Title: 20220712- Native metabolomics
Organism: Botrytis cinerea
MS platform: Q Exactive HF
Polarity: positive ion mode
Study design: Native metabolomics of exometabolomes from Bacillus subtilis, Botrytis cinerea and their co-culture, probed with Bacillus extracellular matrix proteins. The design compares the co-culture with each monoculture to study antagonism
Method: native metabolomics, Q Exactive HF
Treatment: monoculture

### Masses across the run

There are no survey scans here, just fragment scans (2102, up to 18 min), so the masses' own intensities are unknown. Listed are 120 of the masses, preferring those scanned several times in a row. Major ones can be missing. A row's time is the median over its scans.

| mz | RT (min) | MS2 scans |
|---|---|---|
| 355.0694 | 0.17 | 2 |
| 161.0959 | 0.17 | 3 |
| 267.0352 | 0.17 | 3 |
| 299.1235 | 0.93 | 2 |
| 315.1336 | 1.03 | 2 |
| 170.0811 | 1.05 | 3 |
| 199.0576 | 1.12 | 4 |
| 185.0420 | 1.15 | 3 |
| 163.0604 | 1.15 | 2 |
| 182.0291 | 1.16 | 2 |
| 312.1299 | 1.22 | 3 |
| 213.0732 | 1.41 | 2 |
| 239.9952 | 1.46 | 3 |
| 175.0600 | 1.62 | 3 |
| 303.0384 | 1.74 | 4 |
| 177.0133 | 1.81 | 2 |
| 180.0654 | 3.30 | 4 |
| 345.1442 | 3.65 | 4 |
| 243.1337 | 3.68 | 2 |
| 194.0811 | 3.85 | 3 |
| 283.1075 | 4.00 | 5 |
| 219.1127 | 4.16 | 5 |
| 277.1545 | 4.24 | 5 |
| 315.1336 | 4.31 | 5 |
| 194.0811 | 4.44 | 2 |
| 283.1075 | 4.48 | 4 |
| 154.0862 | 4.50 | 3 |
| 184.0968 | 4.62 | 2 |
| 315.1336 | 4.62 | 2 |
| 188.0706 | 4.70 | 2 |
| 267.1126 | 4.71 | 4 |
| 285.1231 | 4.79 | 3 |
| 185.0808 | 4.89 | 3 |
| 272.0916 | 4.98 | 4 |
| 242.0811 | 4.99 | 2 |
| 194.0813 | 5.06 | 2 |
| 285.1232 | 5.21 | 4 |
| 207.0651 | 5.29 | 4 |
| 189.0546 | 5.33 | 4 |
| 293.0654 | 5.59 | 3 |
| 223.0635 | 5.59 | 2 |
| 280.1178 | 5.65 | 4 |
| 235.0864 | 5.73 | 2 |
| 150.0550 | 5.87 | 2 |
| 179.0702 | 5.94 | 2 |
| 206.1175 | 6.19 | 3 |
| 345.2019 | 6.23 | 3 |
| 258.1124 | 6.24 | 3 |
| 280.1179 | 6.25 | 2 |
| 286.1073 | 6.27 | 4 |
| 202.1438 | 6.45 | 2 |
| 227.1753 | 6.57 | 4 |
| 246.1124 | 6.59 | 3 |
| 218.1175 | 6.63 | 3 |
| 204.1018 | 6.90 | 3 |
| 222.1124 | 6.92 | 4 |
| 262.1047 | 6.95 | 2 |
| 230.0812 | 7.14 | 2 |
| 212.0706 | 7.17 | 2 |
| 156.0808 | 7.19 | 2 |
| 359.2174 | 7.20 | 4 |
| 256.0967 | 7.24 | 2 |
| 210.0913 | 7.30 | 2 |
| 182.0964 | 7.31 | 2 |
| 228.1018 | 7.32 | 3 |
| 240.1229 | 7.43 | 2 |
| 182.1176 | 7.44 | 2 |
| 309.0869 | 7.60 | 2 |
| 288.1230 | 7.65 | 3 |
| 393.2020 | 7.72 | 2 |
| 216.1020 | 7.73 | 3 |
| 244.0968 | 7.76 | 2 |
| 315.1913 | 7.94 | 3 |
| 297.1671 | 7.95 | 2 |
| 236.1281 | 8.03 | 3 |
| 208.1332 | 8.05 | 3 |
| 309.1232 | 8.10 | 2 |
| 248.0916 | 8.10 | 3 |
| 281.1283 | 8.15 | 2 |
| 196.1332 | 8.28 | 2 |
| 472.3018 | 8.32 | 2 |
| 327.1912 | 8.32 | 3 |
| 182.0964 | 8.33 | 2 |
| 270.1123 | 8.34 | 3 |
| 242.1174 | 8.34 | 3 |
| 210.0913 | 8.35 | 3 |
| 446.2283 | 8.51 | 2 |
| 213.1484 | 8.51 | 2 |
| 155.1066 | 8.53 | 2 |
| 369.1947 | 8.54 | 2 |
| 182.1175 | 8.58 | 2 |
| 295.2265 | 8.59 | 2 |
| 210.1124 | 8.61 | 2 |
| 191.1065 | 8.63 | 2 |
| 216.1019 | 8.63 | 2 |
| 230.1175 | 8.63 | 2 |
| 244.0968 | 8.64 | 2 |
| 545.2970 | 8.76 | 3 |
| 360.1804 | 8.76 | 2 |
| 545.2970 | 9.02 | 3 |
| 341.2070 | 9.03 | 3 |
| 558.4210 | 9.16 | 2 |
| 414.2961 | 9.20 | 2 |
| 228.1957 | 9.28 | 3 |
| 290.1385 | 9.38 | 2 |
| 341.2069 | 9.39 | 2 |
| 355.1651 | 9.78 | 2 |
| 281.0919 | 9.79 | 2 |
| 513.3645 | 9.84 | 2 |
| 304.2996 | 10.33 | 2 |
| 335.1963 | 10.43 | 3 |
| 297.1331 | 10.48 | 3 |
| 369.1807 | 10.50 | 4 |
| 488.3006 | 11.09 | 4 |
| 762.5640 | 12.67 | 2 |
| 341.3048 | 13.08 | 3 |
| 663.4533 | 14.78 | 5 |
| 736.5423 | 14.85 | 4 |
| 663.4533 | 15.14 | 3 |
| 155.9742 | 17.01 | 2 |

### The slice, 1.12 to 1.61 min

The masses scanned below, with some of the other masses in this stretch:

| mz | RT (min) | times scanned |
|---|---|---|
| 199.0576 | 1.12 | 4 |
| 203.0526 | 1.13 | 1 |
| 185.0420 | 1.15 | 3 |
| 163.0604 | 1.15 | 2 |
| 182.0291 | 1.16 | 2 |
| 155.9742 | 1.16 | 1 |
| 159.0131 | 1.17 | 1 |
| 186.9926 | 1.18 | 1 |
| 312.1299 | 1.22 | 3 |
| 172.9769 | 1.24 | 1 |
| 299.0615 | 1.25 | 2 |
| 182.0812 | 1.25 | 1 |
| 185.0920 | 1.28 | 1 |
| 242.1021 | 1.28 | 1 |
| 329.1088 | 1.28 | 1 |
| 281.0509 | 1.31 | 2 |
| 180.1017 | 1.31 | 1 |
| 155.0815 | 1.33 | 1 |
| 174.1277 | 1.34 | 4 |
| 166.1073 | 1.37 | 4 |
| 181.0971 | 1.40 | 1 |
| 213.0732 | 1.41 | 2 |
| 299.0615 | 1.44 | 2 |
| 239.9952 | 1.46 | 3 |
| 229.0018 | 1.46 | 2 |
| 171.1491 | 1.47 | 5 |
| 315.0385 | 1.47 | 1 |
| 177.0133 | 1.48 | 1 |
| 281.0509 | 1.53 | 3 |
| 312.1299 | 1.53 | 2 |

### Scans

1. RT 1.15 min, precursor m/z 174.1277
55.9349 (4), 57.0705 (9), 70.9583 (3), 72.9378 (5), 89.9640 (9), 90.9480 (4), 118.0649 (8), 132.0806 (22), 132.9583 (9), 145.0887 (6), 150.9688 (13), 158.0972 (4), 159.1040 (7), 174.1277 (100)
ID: [M+H]+ of C12H15N; best candidate, uncertain: 2,2,4-Trimethyl-1,2-dihydroquinoline, CC1=CC(C)(C)Nc2ccccc21.

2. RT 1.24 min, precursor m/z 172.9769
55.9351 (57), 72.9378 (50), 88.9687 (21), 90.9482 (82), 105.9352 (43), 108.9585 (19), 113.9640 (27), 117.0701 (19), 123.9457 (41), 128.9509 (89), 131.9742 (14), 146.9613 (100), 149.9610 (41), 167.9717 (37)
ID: Likely inorganic or metal-containing ion. (p = 0.80)

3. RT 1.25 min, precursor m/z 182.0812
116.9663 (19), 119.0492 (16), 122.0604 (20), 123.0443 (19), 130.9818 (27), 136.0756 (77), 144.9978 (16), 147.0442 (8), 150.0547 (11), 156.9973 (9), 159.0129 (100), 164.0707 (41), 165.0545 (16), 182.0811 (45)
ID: Likely Tyrosine, NC(Cc1ccc(O)cc1)C(=O)O (C9H11NO3, [M+H]+). (p = 0.83). Class: Carboxylic acids and derivatives.
Chance of each structure for C9H11NO3 [M+H]+: Tyrosine, NC(Cc1ccc(O)cc1)C(=O)O 83%; not listed 17%
Peak formulas, by exact mass: 119.0492 C8H7O+; 122.0604 C7H8NO+; 123.0443 C7H7O2+; 136.0756 C8H10NO+ tyrosine immonium; 147.0442 C9H7O2+; 150.0547 C8H8NO2+; 164.0707 C9H10NO2+; 165.0545 C9H9O3+; 182.0811 C9H12NO3+ (precursor)

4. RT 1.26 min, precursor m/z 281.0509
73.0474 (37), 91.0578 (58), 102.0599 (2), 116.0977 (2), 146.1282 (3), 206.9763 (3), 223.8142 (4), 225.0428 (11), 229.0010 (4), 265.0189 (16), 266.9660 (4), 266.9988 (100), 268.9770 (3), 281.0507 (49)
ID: Likely siloxane background ion. (p = 0.95)

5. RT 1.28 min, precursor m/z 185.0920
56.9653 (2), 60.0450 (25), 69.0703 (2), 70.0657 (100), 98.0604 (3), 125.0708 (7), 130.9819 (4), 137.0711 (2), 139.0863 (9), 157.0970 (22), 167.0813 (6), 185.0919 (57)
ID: The ion is C8H13N2O3+. (p = 1.00). Class: Carboxylic acids and derivatives.
Chance of each structure for C8H12N2O3 [M+H]+: O=C1NC(CO)C(=O)N2CCCC12 47%; not listed 53%
Peak formulas, by exact mass: 60.0450 C2H6NO+; 70.0657 C4H8N+; 125.0708 C6H9N2O+; 139.0863 C7H11N2O+; 157.0970 C7H13N2O2+; 167.0813 C8H11N2O2+; 185.0919 C8H13N2O3+ (precursor)

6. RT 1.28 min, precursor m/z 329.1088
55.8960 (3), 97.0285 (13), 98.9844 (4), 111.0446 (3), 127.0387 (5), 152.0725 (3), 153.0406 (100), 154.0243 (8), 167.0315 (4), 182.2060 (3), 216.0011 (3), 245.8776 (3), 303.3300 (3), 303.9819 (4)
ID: Fragments with one fitting formula: 127.0387 C6H7O3+, 97.0285 C5H5O2+. Ranked ion formulas (unconfirmed): C12H17N4O7+, score 0.31. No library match.

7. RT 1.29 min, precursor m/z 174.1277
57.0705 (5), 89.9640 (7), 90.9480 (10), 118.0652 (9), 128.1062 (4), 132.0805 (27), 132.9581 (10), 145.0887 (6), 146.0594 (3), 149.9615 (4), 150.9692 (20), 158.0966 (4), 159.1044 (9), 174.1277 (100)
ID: [M+H]+ of C12H15N; best candidate, uncertain: 2,2,4-Trimethyl-1,2-dihydroquinoline, CC1=CC(C)(C)Nc2ccccc21.

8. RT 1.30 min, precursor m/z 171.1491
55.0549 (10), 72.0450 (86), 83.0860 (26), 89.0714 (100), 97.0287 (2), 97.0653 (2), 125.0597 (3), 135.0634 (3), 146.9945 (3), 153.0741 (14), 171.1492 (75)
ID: C9H19N2O+; most likely C9H18N2O as [M+H]+. No structure assigned. (p = 0.89).
Chance of each structure for C9H18N2O [M+H]+: 3-Cyclohexyl-1,1-dimethylurea, CN(C)C(=O)NC1CCCCC1 27%; not listed 73%
Peak formulas, by exact mass: 55.0549 C4H7+; 72.0450 C3H6NO+; 83.0860 C6H11+; 89.0714 C3H9N2O+; 171.1492 C9H19N2O+ (precursor)

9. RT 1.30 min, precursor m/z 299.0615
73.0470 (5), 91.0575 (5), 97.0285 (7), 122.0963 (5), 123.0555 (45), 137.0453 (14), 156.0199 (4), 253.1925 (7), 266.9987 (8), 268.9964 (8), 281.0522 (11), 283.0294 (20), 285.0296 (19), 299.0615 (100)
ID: Mass differences fit H2O to 281.0522. Fragments with one fitting formula: 97.0285 C5H5O2+. Formula: undetermined. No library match.

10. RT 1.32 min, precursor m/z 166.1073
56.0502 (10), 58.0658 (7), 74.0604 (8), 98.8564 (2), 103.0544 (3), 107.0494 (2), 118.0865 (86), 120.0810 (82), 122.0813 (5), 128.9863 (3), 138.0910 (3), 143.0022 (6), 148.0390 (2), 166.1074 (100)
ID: Tentative composition C6H16NO4+. The call may need more than this one scan. (p = 0.84).
Chance of each structure for C6H15NO4 [M+H]+: 2-hydroxy-N,N-bis(2-hydroxyethyl)ethanamine oxide, [O-][N+](CCO)(CCO)CCO 44%; not listed 56%
Peak formulas, by exact mass: 56.0502 C3H6N+; 58.0658 C3H8N+; 74.0604 C3H8NO+; 118.0865 C5H12NO2+; 122.0813 C4H12NO3+; 166.1074 C6H16NO4+ (precursor)

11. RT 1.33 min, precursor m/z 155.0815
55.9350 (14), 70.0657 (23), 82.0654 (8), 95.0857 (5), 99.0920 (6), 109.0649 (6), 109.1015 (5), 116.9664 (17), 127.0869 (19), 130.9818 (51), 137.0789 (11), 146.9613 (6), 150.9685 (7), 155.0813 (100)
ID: Tentative composition C7H11N2O2+.

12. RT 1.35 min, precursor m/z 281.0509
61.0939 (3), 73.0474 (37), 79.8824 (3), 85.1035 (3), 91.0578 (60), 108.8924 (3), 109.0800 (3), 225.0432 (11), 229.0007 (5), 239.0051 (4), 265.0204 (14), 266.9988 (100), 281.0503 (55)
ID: Likely siloxane background ion. (p = 0.95)

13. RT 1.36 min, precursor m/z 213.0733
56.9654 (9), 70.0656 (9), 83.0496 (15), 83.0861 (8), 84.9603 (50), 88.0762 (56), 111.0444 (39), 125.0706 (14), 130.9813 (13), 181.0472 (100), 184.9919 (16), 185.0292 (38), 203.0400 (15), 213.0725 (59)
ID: Mass differences fit CH4O to 181.0472. Fragments with one fitting formula: 83.0496 C5H7O+, 70.0656 C4H8N+. Formula: undetermined. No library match.

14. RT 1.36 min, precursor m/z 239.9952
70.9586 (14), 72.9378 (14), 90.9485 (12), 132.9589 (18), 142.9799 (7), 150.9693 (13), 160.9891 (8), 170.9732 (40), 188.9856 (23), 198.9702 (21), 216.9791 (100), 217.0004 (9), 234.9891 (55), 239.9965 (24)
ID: Likely inorganic or metal-containing ion. (p = 0.80)

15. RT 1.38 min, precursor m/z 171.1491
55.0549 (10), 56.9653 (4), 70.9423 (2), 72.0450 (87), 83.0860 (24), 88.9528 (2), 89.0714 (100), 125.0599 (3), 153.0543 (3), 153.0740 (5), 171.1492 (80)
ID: C9H19N2O+; most likely C9H18N2O as [M+H]+. No structure assigned. (p = 0.89).
Chance of each structure for C9H18N2O [M+H]+: 3-Cyclohexyl-1,1-dimethylurea, CN(C)C(=O)NC1CCCCC1 28%; not listed 72%
Peak formulas, by exact mass: 55.0549 C4H7+; 72.0450 C3H6NO+; 83.0860 C6H11+; 89.0714 C3H9N2O+; 171.1492 C9H19N2O+ (precursor)

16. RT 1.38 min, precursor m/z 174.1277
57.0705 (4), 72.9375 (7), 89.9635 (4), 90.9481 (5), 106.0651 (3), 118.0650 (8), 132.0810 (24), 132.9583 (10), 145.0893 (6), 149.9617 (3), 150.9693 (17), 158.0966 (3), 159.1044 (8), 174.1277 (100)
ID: [M+H]+ of C12H15N; best candidate, uncertain: 2,2,4-Trimethyl-1,2-dihydroquinoline, CC1=CC(C)(C)Nc2ccccc21. (p = 0.68).
Chance of each structure for C12H15N [M+H]+: 2,2,4-Trimethyl-1,2-dihydroquinoline, CC1=CC(C)(C)Nc2ccccc21 68%; not listed 32%
Peak formulas, by exact mass: 57.0705 C4H9+; 106.0651 C7H8N+; 118.0650 C8H8N+; 132.0810 C9H10N+; 145.0893 C10H11N+•; 158.0966 C11H12N+; 159.1044 C11H13N+•; 174.1277 C12H16N+ (precursor)

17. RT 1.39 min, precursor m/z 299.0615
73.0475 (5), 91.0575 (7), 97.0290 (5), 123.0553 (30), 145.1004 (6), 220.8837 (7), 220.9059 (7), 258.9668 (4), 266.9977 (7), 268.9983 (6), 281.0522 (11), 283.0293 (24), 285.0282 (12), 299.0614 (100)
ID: Mass differences fit H2O to 281.0522. Formula: undetermined. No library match.

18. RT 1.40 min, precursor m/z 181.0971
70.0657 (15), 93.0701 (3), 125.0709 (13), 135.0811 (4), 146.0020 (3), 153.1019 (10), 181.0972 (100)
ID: Tentative composition C9H13N2O2+. This scan alone may not settle the call. (p = 0.81).
Peak formulas, by exact mass: 70.0657 C4H8N+; 93.0701 C7H9+; 125.0709 C6H9N2O+; 153.1019 C8H13N2O+; 181.0972 C9H13N2O2+ (precursor)

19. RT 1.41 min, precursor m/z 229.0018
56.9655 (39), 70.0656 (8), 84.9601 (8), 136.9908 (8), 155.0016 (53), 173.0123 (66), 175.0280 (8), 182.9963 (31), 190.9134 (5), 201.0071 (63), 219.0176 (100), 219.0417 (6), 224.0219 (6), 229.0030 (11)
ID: Likely metal adduct ion. (p = 0.90)

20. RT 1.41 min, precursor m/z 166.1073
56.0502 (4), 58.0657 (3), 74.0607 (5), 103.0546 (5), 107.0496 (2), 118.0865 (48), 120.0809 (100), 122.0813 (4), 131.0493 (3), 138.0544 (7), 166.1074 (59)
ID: Tentative composition C6H16NO4+. The call may need more than this one scan.

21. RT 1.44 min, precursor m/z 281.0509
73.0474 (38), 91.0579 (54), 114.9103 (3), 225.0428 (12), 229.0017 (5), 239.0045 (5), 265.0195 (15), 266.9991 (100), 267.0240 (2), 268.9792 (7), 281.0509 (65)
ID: Likely siloxane background ion. (p = 0.95)

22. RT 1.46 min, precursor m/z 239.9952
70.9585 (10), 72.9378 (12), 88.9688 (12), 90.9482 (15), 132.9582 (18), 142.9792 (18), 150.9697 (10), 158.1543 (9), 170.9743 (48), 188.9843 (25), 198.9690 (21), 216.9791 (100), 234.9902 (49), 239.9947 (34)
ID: Likely inorganic or metal-containing ion. (p = 0.80)

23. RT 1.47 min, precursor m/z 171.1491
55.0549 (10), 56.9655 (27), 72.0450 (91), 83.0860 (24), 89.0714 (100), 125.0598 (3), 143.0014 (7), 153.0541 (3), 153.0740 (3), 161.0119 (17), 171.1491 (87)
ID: C9H19N2O+; most likely C9H18N2O as [M+H]+. No structure assigned. (p = 0.88).
Chance of each structure for C9H18N2O [M+H]+: 3-Cyclohexyl-1,1-dimethylurea, CN(C)C(=O)NC1CCCCC1 27%; not listed 73%
Peak formulas, by exact mass: 55.0549 C4H7+; 72.0450 C3H6NO+; 83.0860 C6H11+; 89.0714 C3H9N2O+; 171.1491 C9H19N2O+ (precursor)

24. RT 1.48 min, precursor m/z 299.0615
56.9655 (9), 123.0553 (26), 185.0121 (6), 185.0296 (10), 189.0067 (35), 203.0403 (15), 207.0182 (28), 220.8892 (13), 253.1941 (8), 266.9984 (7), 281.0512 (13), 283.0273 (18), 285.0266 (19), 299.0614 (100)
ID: Mass differences fit H2O to 281.0512. Formula: undetermined. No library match.

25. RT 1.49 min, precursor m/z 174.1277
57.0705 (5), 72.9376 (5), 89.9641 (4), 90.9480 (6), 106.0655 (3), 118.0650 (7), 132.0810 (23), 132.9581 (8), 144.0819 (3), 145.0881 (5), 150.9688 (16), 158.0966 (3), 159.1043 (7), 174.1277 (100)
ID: [M+H]+ of C12H15N; best candidate, uncertain: 2,2,4-Trimethyl-1,2-dihydroquinoline, CC1=CC(C)(C)Nc2ccccc21. (p = 0.68).
Chance of each structure for C12H15N [M+H]+: 2,2,4-Trimethyl-1,2-dihydroquinoline, CC1=CC(C)(C)Nc2ccccc21 68%; not listed 32%
Peak formulas, by exact mass: 57.0705 C4H9+; 106.0655 C7H8N+; 118.0650 C8H8N+; 132.0810 C9H10N+; 144.0819 C10H10N+; 145.0881 C10H11N+•; 158.0966 C11H12N+; 159.1043 C11H13N+•; 174.1277 C12H16N+ (precursor)

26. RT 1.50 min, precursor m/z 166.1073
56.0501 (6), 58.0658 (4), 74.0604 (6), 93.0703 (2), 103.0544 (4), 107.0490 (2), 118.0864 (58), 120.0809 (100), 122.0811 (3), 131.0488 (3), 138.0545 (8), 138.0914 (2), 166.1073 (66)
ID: Tentative composition C6H16NO4+. The call may need more than this one scan.

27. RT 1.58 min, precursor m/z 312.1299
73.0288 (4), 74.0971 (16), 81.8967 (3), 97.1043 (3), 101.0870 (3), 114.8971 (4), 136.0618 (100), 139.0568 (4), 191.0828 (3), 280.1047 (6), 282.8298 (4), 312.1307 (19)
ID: C12H18N5O5+; most likely C12H17N5O5 as [M+H]+. No structure assigned. (p = 0.95).
Peak formulas, by exact mass: 74.0971 C4H12N+; 136.0618 C5H6N5+; 280.1047 C11H14N5O4+; 312.1307 C12H18N5O5+ (precursor)

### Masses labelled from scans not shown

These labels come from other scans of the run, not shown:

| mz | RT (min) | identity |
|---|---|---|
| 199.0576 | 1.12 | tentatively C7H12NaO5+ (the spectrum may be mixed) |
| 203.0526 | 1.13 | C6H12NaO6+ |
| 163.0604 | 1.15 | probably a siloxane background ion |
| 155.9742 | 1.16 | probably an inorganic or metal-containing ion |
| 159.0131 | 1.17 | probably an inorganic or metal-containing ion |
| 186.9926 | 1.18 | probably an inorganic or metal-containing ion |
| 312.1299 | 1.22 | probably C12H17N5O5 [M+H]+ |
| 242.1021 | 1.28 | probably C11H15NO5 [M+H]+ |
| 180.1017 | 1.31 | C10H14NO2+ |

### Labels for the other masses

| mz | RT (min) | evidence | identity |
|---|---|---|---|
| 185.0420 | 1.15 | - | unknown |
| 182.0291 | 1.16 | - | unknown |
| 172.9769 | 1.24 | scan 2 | probably an inorganic or metal-containing ion |
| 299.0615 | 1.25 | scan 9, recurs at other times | unknown (perhaps background, or a peak's tail) |
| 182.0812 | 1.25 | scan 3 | likely Tyrosine, C9H11NO3 [M+H]+ |
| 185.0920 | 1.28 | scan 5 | C8H13N2O3+ |
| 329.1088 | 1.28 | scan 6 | unknown |
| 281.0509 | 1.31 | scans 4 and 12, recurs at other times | probably a siloxane background ion (perhaps background, or a peak's tail) |
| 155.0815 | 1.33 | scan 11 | tentatively C7H11N2O2+ |
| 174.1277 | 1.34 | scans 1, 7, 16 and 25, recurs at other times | tentatively 2,2,4-Trimethyl-1,2-dihydroquinoline, C12H15N [M+H]+, usually a lab contaminant (perhaps background, or a peak's tail) |
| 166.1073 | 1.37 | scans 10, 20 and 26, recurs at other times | tentatively C6H16NO4+ (perhaps background, or a peak's tail) |
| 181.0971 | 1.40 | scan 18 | tentatively C9H13N2O2+ |
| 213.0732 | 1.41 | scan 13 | unknown |
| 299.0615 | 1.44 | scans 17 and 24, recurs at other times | unknown (perhaps background, or a peak's tail) |
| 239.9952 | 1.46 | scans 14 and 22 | probably an inorganic or metal-containing ion |
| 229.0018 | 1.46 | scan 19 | probably a metal adduct ion |
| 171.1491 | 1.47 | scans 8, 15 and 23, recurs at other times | probably C9H18N2O [M+H]+ (perhaps background, or a peak's tail) |
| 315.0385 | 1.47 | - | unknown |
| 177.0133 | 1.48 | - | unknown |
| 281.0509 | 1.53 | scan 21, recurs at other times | probably a siloxane background ion (perhaps background, or a peak's tail) |
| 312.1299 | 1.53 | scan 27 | probably C12H17N5O5 [M+H]+ |